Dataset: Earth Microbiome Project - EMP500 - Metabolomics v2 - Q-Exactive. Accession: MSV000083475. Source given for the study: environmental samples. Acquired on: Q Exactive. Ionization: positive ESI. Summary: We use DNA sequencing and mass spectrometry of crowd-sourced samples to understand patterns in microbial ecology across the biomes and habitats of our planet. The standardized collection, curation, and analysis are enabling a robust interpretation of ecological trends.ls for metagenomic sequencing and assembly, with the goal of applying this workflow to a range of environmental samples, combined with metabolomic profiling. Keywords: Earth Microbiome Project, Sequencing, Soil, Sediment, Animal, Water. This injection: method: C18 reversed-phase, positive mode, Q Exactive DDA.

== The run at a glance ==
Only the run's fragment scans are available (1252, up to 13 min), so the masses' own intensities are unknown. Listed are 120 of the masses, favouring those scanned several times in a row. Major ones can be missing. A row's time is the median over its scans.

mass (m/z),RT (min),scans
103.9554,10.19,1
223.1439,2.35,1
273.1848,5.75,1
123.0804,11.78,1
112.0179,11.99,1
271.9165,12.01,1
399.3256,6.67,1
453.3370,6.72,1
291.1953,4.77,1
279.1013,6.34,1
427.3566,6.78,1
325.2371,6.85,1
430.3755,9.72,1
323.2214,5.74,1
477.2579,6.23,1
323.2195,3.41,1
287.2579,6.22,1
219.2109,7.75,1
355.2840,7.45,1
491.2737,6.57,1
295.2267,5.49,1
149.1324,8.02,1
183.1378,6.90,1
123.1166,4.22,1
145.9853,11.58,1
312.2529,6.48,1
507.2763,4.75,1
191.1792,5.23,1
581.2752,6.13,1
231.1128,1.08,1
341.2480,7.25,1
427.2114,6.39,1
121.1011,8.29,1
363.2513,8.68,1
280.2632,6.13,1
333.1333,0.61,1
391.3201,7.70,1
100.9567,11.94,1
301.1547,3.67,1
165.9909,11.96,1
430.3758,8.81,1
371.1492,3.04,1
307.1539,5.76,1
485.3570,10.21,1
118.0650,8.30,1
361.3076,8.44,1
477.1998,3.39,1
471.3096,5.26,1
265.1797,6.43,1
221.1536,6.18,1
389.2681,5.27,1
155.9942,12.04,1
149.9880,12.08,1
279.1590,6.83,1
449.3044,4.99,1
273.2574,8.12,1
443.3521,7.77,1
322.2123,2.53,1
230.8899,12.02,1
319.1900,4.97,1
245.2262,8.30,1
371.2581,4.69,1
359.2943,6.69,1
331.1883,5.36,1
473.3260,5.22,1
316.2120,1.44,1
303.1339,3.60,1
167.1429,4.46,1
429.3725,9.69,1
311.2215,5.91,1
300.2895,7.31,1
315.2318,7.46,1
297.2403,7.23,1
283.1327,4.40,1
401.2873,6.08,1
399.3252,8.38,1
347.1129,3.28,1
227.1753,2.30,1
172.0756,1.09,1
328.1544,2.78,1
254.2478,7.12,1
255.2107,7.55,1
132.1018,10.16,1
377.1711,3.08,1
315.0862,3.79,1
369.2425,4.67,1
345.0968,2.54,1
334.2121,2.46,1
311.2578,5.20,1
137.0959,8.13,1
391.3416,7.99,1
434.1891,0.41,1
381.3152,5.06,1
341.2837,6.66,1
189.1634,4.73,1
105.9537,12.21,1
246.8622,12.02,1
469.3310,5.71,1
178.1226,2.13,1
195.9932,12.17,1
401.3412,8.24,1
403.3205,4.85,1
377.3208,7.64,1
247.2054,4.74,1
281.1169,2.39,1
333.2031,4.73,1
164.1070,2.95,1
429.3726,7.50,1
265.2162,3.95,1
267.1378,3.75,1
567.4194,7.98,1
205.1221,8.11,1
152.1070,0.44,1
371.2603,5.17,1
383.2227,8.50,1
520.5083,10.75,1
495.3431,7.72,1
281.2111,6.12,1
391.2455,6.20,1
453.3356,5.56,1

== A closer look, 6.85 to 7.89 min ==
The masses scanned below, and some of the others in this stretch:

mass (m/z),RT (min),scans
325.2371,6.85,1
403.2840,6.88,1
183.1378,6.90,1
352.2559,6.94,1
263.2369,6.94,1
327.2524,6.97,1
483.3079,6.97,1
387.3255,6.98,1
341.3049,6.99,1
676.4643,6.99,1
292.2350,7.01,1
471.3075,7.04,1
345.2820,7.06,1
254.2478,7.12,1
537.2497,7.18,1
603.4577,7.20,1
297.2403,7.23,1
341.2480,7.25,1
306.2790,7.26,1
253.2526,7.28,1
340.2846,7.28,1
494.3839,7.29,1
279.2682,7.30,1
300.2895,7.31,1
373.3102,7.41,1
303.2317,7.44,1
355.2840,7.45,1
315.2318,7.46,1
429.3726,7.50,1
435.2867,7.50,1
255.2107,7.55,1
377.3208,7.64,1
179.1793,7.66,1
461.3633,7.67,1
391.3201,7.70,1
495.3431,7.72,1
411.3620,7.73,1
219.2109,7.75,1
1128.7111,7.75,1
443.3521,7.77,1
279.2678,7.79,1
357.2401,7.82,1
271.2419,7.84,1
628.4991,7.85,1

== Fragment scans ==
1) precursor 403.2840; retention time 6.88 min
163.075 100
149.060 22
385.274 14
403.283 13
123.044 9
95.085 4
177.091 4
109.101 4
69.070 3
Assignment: The ion is C25H39O4+. (p = 0.97).
Peaks: 403.283 = precursor | 385.274 = C25H37O3+ (H2O lost) | 177.091 = C11H13O2+ | 163.075 = C10H11O2+ | 149.060 = C9H9O2+ | 123.044 = C7H7O2+ | 95.085 = C7H11+

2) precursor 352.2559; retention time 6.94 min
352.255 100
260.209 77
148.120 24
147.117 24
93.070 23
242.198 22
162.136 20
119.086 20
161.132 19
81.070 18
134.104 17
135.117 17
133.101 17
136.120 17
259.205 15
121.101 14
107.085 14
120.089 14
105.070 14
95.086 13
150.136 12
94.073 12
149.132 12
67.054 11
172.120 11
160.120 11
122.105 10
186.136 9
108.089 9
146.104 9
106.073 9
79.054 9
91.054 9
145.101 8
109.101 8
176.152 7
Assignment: Tentative composition C21H35O4+. What was isolated is the M+1 isotope of that ion.

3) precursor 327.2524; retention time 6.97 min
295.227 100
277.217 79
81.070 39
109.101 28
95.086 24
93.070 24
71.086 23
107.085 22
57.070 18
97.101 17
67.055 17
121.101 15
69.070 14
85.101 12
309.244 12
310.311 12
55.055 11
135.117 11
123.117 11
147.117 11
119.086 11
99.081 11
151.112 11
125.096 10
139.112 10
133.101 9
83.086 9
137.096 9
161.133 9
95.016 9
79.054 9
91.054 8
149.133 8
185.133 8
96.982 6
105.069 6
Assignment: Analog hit: FA 18:1;O methyl ester | [M+H-H2O]+ | delta +31.9898 | +O2. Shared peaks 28, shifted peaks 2. That gives C19H35O4+. Suggests two more oxygens. The formula is firmer than the structure.
Peaks: 295.227 = C18H31O3+ (CH4O lost) | 277.217 = C18H29O2+ | 161.133 = C12H17+ | 151.112 = C10H15O+ (C9H20O3 lost) | 149.133 = C11H17+ (C8H18O4 lost) | 139.112 = C9H15O+ (C10H20O3 lost) | 137.096 = C9H13O+ (C10H22O3 lost) | 125.096 = C8H13O+ | 123.117 = C9H15+ | 119.086 = C9H11+ | 109.101 = C8H13+ | 107.085 = C8H11+ | 105.069 = C8H9+ | 97.101 = C7H13+ | 95.086 = C7H11+ | 93.070 = C7H9+ | 91.054 = C7H7+ | 85.101 = C6H13+ | 83.086 = C6H11+ | 81.070 = C6H9+ | 79.054 = C6H7+ | 71.086 = C5H11+ | 69.070 = C5H9+ | 67.055 = C5H7+ | 57.070 = C4H9+ | 55.055 = C4H7+

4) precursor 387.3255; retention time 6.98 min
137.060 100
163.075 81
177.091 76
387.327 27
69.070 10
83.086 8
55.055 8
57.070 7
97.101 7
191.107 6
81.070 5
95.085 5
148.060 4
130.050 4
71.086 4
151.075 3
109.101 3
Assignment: The ion is C26H43O2+. (p = 0.96).
Peaks: 387.327 = precursor | 191.107 = C12H15O2+ (C14H28 lost) | 177.091 = C11H13O2+ | 163.075 = C10H11O2+ | 137.060 = C8H9O2+ | 97.101 = C7H13+ | 95.085 = C7H11+ | 83.086 = C6H11+ | 81.070 = C6H9+ | 69.070 = C5H9+ | 57.070 = C4H9+ | 55.055 = C4H7+

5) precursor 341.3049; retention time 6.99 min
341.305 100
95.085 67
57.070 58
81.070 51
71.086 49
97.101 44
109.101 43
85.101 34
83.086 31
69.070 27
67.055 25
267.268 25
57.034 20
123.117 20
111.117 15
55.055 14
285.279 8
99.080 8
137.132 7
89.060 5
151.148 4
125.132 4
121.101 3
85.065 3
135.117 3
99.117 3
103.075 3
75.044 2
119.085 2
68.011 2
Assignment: [M+H-H2O]+ of MG 18:0, C21H42O4. (p = 0.91).
Peaks: 341.305 = precursor | 285.279 = C18H37O2+ (C3H4O lost) | 267.268 = C18H35O+ (C3H6O2 lost) | 151.148 = C11H19+ (C10H22O3 lost) | 137.132 = C10H17+ | 125.132 = C9H17+ | 123.117 = C9H15+ | 111.117 = C8H15+ | 109.101 = C8H13+ | 103.075 = C5H11O2+ | 99.117 = C7H15+ | 99.080 = C6H11O+ | 97.101 = C7H13+ | 95.085 = C7H11+ | 85.101 = C6H13+ | 85.065 = C5H9O+ | 83.086 = C6H11+ | 81.070 = C6H9+ | 71.086 = C5H11+ | 69.070 = C5H9+ | 67.055 = C5H7+ | 57.070 = C4H9+ | 57.034 = C3H5O+ | 55.055 = C4H7+

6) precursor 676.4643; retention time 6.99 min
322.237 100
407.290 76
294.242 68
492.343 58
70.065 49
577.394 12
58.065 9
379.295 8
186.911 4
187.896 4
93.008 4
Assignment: Tentative composition C36H62N5O7+. (p = 0.50).
Peaks: 577.394 = C31H53N4O6+ (C5H9NO lost) | 492.343 = C27H46N3O5+ (C9H16N2O2 lost) | 407.290 = C23H39N2O4+ | 379.295 = C22H39N2O3+ | 322.237 = C19H32NO3+ | 294.242 = C18H32NO2+ | 70.065 = C4H8N+ | 58.065 = C3H8N+

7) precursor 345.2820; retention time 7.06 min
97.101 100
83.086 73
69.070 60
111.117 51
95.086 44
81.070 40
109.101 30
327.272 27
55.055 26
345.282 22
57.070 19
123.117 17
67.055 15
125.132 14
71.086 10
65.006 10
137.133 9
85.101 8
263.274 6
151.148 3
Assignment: Ion C20H41O2S+; neutral C20H40O2S, RDBE 1; structure open.
Peaks: 345.282 = precursor | 327.272 = C20H39OS+ (H2O lost) | 263.274 = C19H35+ | 137.133 = C10H17+ | 125.132 = C9H17+ | 123.117 = C9H15+ | 111.117 = C8H15+ | 109.101 = C8H13+ | 97.101 = C7H13+ | 95.086 = C7H11+ | 85.101 = C6H13+ | 83.086 = C6H11+ | 81.070 = C6H9+ | 71.086 = C5H11+ | 69.070 = C5H9+ | 67.055 = C5H7+ | 65.006 = CH5OS+ | 57.070 = C4H9+ | 55.055 = C4H7+

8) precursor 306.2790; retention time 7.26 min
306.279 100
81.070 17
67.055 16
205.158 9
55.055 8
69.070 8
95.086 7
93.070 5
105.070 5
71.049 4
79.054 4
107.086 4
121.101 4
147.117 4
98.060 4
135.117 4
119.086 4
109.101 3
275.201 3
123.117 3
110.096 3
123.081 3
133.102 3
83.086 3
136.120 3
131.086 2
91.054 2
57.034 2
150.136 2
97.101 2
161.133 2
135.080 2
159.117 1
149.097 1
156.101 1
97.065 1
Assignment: Tentative composition C20H36NO+. (p = 0.80).
Peaks: 306.279 = precursor | 205.158 = C14H21O+ (C6H15N lost) | 161.133 = C12H17+ (C8H19NO lost) | 159.117 = C12H15+ | 149.097 = C10H13O+ (C10H23N lost) | 135.080 = C9H11O+ (C11H25N lost) | 131.086 = C10H11+ | 123.117 = C9H15+ (C11H21NO lost) | 123.081 = C8H11O+ (C12H25N lost) | 119.086 = C9H11+ (C11H25NO lost) | 110.096 = C7H12N+ (C13H24O lost) | 109.101 = C8H13+ (C12H23NO lost) | 107.086 = C8H11+ (C12H25NO lost) | 105.070 = C8H9+ | 98.060 = C5H8NO+ | 97.101 = C7H13+ | 97.065 = C6H9O+ | 95.086 = C7H11+ | 93.070 = C7H9+ | 91.054 = C7H7+ | 83.086 = C6H11+ | 81.070 = C6H9+ | 79.054 = C6H7+ | 71.049 = C4H7O+ | 69.070 = C5H9+ | 67.055 = C5H7+ | 57.034 = C3H5O+ | 55.055 = C4H7+

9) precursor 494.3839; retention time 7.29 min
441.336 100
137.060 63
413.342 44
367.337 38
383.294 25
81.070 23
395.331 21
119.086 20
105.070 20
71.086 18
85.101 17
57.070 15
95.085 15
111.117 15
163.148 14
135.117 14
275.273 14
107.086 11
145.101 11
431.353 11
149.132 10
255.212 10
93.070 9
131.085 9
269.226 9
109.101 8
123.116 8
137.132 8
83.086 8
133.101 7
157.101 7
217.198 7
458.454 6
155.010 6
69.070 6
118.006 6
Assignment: Tentative composition C29H52NO5+. (p = 0.86).
Peaks: 441.336 = C29H45O3+ (2 H2O + NH3 lost) | 431.353 = C28H47O3+ (CH5NO2 lost) | 413.342 = C28H45O2+ | 395.331 = C28H43O+ | 383.294 = C26H39O2+ | 367.337 = C27H43+ | 275.273 = C20H35+ | 269.226 = C20H29+ | 163.148 = C12H19+ | 157.101 = C12H13+ | 149.132 = C11H17+ | 137.132 = C10H17+ | 137.060 = C8H9O2+ | 131.085 = C10H11+ | 123.116 = C9H15+ | 119.086 = C9H11+ | 111.117 = C8H15+ | 109.101 = C8H13+ | 107.086 = C8H11+ | 105.070 = C8H9+ | 95.085 = C7H11+ | 93.070 = C7H9+ | 85.101 = C6H13+ | 83.086 = C6H11+ | 81.070 = C6H9+ | 71.086 = C5H11+ | 69.070 = C5H9+ | 57.070 = C4H9+

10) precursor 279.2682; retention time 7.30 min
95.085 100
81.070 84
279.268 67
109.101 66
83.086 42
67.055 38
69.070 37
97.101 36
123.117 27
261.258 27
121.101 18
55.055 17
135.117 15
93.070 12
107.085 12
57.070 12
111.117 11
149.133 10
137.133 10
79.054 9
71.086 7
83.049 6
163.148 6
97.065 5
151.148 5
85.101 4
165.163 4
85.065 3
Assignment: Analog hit: FA 16:1 | [M+H-H2O]+ | delta +42.0470 | +C3H6. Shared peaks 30, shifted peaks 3. That gives C19H35O+. Likely change: C3H6 more (longer chain).
Peaks: 279.268 = precursor | 261.258 = C19H33+ (H2O lost) | 165.163 = C12H21+ (C7H14O lost) | 163.148 = C12H19+ (C7H16O lost) | 151.148 = C11H19+ (C8H16O lost) | 149.133 = C11H17+ (C8H18O lost) | 137.133 = C10H17+ (C9H18O lost) | 123.117 = C9H15+ (C10H20O lost) | 111.117 = C8H15+ (C11H20O lost) | 109.101 = C8H13+ (C11H22O lost) | 107.085 = C8H11+ (C11H24O lost) | 97.101 = C7H13+ (C12H22O lost) | 97.065 = C6H9O+ (C13H26 lost) | 95.085 = C7H11+ (C12H24O lost) | 93.070 = C7H9+ (C12H26O lost) | 85.101 = C6H13+ (C13H22O lost) | 85.065 = C5H9O+ (C14H26 lost) | 83.086 = C6H11+ (C13H24O lost) | 83.049 = C5H7O+ (C14H28 lost) | 81.070 = C6H9+ (C13H26O lost) | 79.054 = C6H7+ | 71.086 = C5H11+ | 69.070 = C5H9+ | 67.055 = C5H7+ | 57.070 = C4H9+ | 55.055 = C4H7+

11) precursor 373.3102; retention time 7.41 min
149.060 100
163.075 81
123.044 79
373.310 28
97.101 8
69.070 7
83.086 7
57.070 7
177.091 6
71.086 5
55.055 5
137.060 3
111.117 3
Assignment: Tentative composition C25H41O2+. This scan alone may not settle the call. (p = 0.77).
Peaks: 373.310 = precursor | 177.091 = C11H13O2+ (C14H28 lost) | 163.075 = C10H11O2+ | 149.060 = C9H9O2+ | 123.044 = C7H7O2+ | 97.101 = C7H13+ | 83.086 = C6H11+ | 71.086 = C5H11+ | 69.070 = C5H9+ | 57.070 = C4H9+ | 55.055 = C4H7+

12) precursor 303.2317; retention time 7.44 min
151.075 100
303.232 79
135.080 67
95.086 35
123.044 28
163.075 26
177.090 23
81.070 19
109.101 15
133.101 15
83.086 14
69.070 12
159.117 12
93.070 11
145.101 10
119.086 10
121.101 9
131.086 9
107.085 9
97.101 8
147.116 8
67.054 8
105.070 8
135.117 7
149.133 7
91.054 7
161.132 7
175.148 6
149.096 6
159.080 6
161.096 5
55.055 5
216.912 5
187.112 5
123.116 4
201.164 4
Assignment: The ion is C20H31O2+. (p = 1.00).
Peaks: 303.232 = precursor | 187.112 = C13H15O+ (C7H16O lost) | 177.090 = C11H13O2+ (C9H18 lost) | 175.148 = C13H19+ (C7H12O2 lost) | 163.075 = C10H11O2+ (C10H20 lost) | 161.132 = C12H17+ (C8H14O2 lost) | 161.096 = C11H13O+ (C9H18O lost) | 159.117 = C12H15+ (C8H16O2 lost) | 159.080 = C11H11O+ (C9H20O lost) | 151.075 = C9H11O2+ (C11H20 lost) | 149.133 = C11H17+ (C9H14O2 lost) | 149.096 = C10H13O+ (C10H18O lost) | 135.080 = C9H11O+ (C11H20O lost) | 131.086 = C10H11+ (C10H20O2 lost) | 123.116 = C9H15+ (C11H16O2 lost) | 123.044 = C7H7O2+ (C13H24 lost) | 119.086 = C9H11+ (C11H20O2 lost) | 109.101 = C8H13+ (C12H18O2 lost) | 107.085 = C8H11+ (C12H20O2 lost) | 105.070 = C8H9+ (C12H22O2 lost) | 97.101 = C7H13+ | 95.086 = C7H11+ | 93.070 = C7H9+ | 91.054 = C7H7+ | 83.086 = C6H11+ | 81.070 = C6H9+ | 69.070 = C5H9+ | 67.054 = C5H7+ | 55.055 = C4H7+

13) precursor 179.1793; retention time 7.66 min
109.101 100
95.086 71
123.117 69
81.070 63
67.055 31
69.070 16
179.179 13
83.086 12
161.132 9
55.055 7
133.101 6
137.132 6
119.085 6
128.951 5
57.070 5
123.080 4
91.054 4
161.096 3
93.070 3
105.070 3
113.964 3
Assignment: The ion is C13H23+. (p = 1.00).
Peaks: 179.179 = precursor | 137.132 = C10H17+ (C3H6 lost) | 123.117 = C9H15+ (C4H8 lost) | 109.101 = C8H13+ (C5H10 lost) | 95.086 = C7H11+ (C6H12 lost) | 83.086 = C6H11+ (C7H12 lost) | 81.070 = C6H9+ (C7H14 lost) | 69.070 = C5H9+ (C8H14 lost) | 67.055 = C5H7+ (C8H16 lost) | 57.070 = C4H9+ (C9H14 lost) | 55.055 = C4H7+ (C9H16 lost)

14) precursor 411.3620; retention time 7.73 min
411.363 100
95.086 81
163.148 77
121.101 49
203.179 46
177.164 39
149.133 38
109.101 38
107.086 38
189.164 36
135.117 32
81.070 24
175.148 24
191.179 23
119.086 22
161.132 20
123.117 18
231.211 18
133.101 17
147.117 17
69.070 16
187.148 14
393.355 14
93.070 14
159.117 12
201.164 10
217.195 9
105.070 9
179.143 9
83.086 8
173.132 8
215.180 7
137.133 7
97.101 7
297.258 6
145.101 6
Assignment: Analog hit: Katonic acid methyl ester | COC(=O)C1(C)CCC2(C)CCC3(C)C(=CCC4C5(C)CCC(O)C(C)(C)C5CCC43C)C2C1 | [M+H-H2O]+ | delta -42.0106 | -C2H2O. (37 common, 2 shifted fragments) Ion formula C29H47O+. The link is tentative.
Peaks: 411.363 = precursor | 231.211 = C17H27+ (C12H20O lost) | 217.195 = C16H25+ (C13H22O lost) | 215.180 = C16H23+ (C13H24O lost) | 203.179 = C15H23+ | 201.164 = C15H21+ | 191.179 = C14H23+ | 189.164 = C14H21+ | 187.148 = C14H19+ | 177.164 = C13H21+ | 175.148 = C13H19+ | 173.132 = C13H17+ | 163.148 = C12H19+ | 161.132 = C12H17+ | 159.117 = C12H15+ | 149.133 = C11H17+ | 137.133 = C10H17+ | 123.117 = C9H15+ | 119.086 = C9H11+ | 109.101 = C8H13+ | 107.086 = C8H11+ | 105.070 = C8H9+ | 97.101 = C7H13+ | 95.086 = C7H11+ | 93.070 = C7H9+ | 83.086 = C6H11+ | 81.070 = C6H9+ | 69.070 = C5H9+

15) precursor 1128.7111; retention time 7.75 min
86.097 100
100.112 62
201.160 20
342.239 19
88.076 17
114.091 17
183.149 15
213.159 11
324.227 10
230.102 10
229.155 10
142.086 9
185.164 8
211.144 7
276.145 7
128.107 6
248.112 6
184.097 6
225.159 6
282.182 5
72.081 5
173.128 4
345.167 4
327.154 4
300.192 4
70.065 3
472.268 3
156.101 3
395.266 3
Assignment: [M+H]+ of C54H97N9O16; a weak lead is Xylomyrocin K, CCC(C)C1NC(=O)C(C(C)C)NC(=O)C(C(C)C)N(C)C(=O)C(C(C)CC)NC(=O)C(C(C)O)N(C)C(=O)C(C(C)C)NC(=O)C(C(O)C(O)CO)OC(=O)C(CC(C)C)N(C)C(=O)C(C(C)CC)NC(=O)C(CO)NC1=O or something close to it. (p = 0.50).
Peaks: 342.239 = C17H32N3O4+ | 324.227 = C17H30N3O3+ | 276.145 = C13H18N5O2+ | 248.112 = C10H18NO6+ | 230.102 = C10H16NO5+ | 229.155 = C11H21N2O3+ | 225.159 = C12H21N2O2+ | 213.159 = C11H21N2O2+ | 211.144 = C11H19N2O2+ | 201.160 = C10H21N2O2+ | 185.164 = C10H21N2O+ | 184.097 = C9H14NO3+ | 183.149 = C10H19N2O+ | 173.128 = C8H17N2O2+ | 142.086 = C7H12NO2+ | 128.107 = C7H14NO+ | 114.091 = C6H12NO+ | 100.112 = C6H14N+ | 88.076 = C4H10NO+ | 86.097 = C5H12N+ | 72.081 = C4H10N+

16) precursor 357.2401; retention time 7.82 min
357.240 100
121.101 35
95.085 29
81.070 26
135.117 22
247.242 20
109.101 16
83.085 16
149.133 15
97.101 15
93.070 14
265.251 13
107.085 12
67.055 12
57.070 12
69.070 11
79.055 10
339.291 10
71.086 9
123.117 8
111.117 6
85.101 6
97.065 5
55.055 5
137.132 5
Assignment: Ion C21H34NaO3+; neutral C21H34O3, RDBE 5; structure open.
Peaks: 357.240 = precursor | 247.242 = C18H31+ (C3H3NaO3 lost) | 149.133 = C11H17+ | 137.132 = C10H17+ | 123.117 = C9H15+ | 111.117 = C8H15+ | 109.101 = C8H13+ | 107.085 = C8H11+ | 97.101 = C7H13+ | 97.065 = C6H9O+ | 95.085 = C7H11+ | 93.070 = C7H9+ | 85.101 = C6H13+ | 83.085 = C6H11+ | 81.070 = C6H9+ | 79.055 = C6H7+ | 71.086 = C5H11+ | 69.070 = C5H9+ | 67.055 = C5H7+ | 57.070 = C4H9+ | 55.055 = C4H7+

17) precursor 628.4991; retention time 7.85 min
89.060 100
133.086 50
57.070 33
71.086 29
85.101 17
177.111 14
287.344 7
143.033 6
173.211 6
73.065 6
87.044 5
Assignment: C32H70NO10+; most likely C32H66O10 as [M+NH4]+. No structure assigned. (p = 0.96). Likely class: Organooxygen compounds.
Structure candidates for C32H66O10 [M+NH4]+, most likely first: CCCCCCCCCCCCCCOCCOCCOCCOCCOCCOCCOCCOCCOCCO, p=50% | something else, p=50%
Peaks: 177.111 = C8H17O4+ | 89.060 = C4H9O2+ | 87.044 = C4H7O2+ | 85.101 = C6H13+ | 73.065 = C4H9O+ | 71.086 = C5H11+ | 57.070 = C4H9+

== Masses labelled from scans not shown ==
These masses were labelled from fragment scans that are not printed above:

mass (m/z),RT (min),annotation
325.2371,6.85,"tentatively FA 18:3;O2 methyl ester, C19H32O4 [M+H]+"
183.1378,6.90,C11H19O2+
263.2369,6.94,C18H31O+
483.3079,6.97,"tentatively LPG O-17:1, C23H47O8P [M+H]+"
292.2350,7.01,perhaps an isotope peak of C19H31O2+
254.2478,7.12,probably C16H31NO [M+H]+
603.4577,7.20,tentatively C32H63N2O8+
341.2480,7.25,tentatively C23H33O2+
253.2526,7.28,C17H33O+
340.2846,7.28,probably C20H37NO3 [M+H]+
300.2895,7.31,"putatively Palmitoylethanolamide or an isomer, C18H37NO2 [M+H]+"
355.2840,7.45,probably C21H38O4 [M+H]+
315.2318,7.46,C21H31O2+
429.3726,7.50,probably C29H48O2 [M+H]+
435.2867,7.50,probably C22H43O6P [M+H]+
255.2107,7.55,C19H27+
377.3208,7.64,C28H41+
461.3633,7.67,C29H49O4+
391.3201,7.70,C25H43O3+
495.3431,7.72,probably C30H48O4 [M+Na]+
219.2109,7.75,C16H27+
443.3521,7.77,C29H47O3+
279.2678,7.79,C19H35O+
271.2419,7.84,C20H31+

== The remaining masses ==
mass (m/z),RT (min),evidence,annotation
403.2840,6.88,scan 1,C25H39O4+
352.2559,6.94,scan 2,perhaps an isotope peak of C21H35O4+
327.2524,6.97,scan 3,C19H35O4+
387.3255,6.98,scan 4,C26H43O2+
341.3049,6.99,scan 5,"MG 18:0, C21H42O4 [M+H-H2O]+"
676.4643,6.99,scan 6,tentatively C36H62N5O7+
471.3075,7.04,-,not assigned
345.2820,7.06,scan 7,C20H41O2S+
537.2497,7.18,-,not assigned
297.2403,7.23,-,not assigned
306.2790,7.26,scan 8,tentatively C20H36NO+
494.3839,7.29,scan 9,tentatively C29H52NO5+
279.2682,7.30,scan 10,C19H35O+
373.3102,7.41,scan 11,tentatively C25H41O2+
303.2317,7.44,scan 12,C20H31O2+
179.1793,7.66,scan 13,C13H23+
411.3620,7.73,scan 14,C29H47O+
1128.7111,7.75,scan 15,"tentatively Xylomyrocin K or an isomer, C54H97N9O16 [M+H]+"
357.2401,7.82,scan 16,C21H34NaO3+
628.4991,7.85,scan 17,"probably C32H66O10 [M+NH4]+, in a PEG-type series, so probably a contaminant"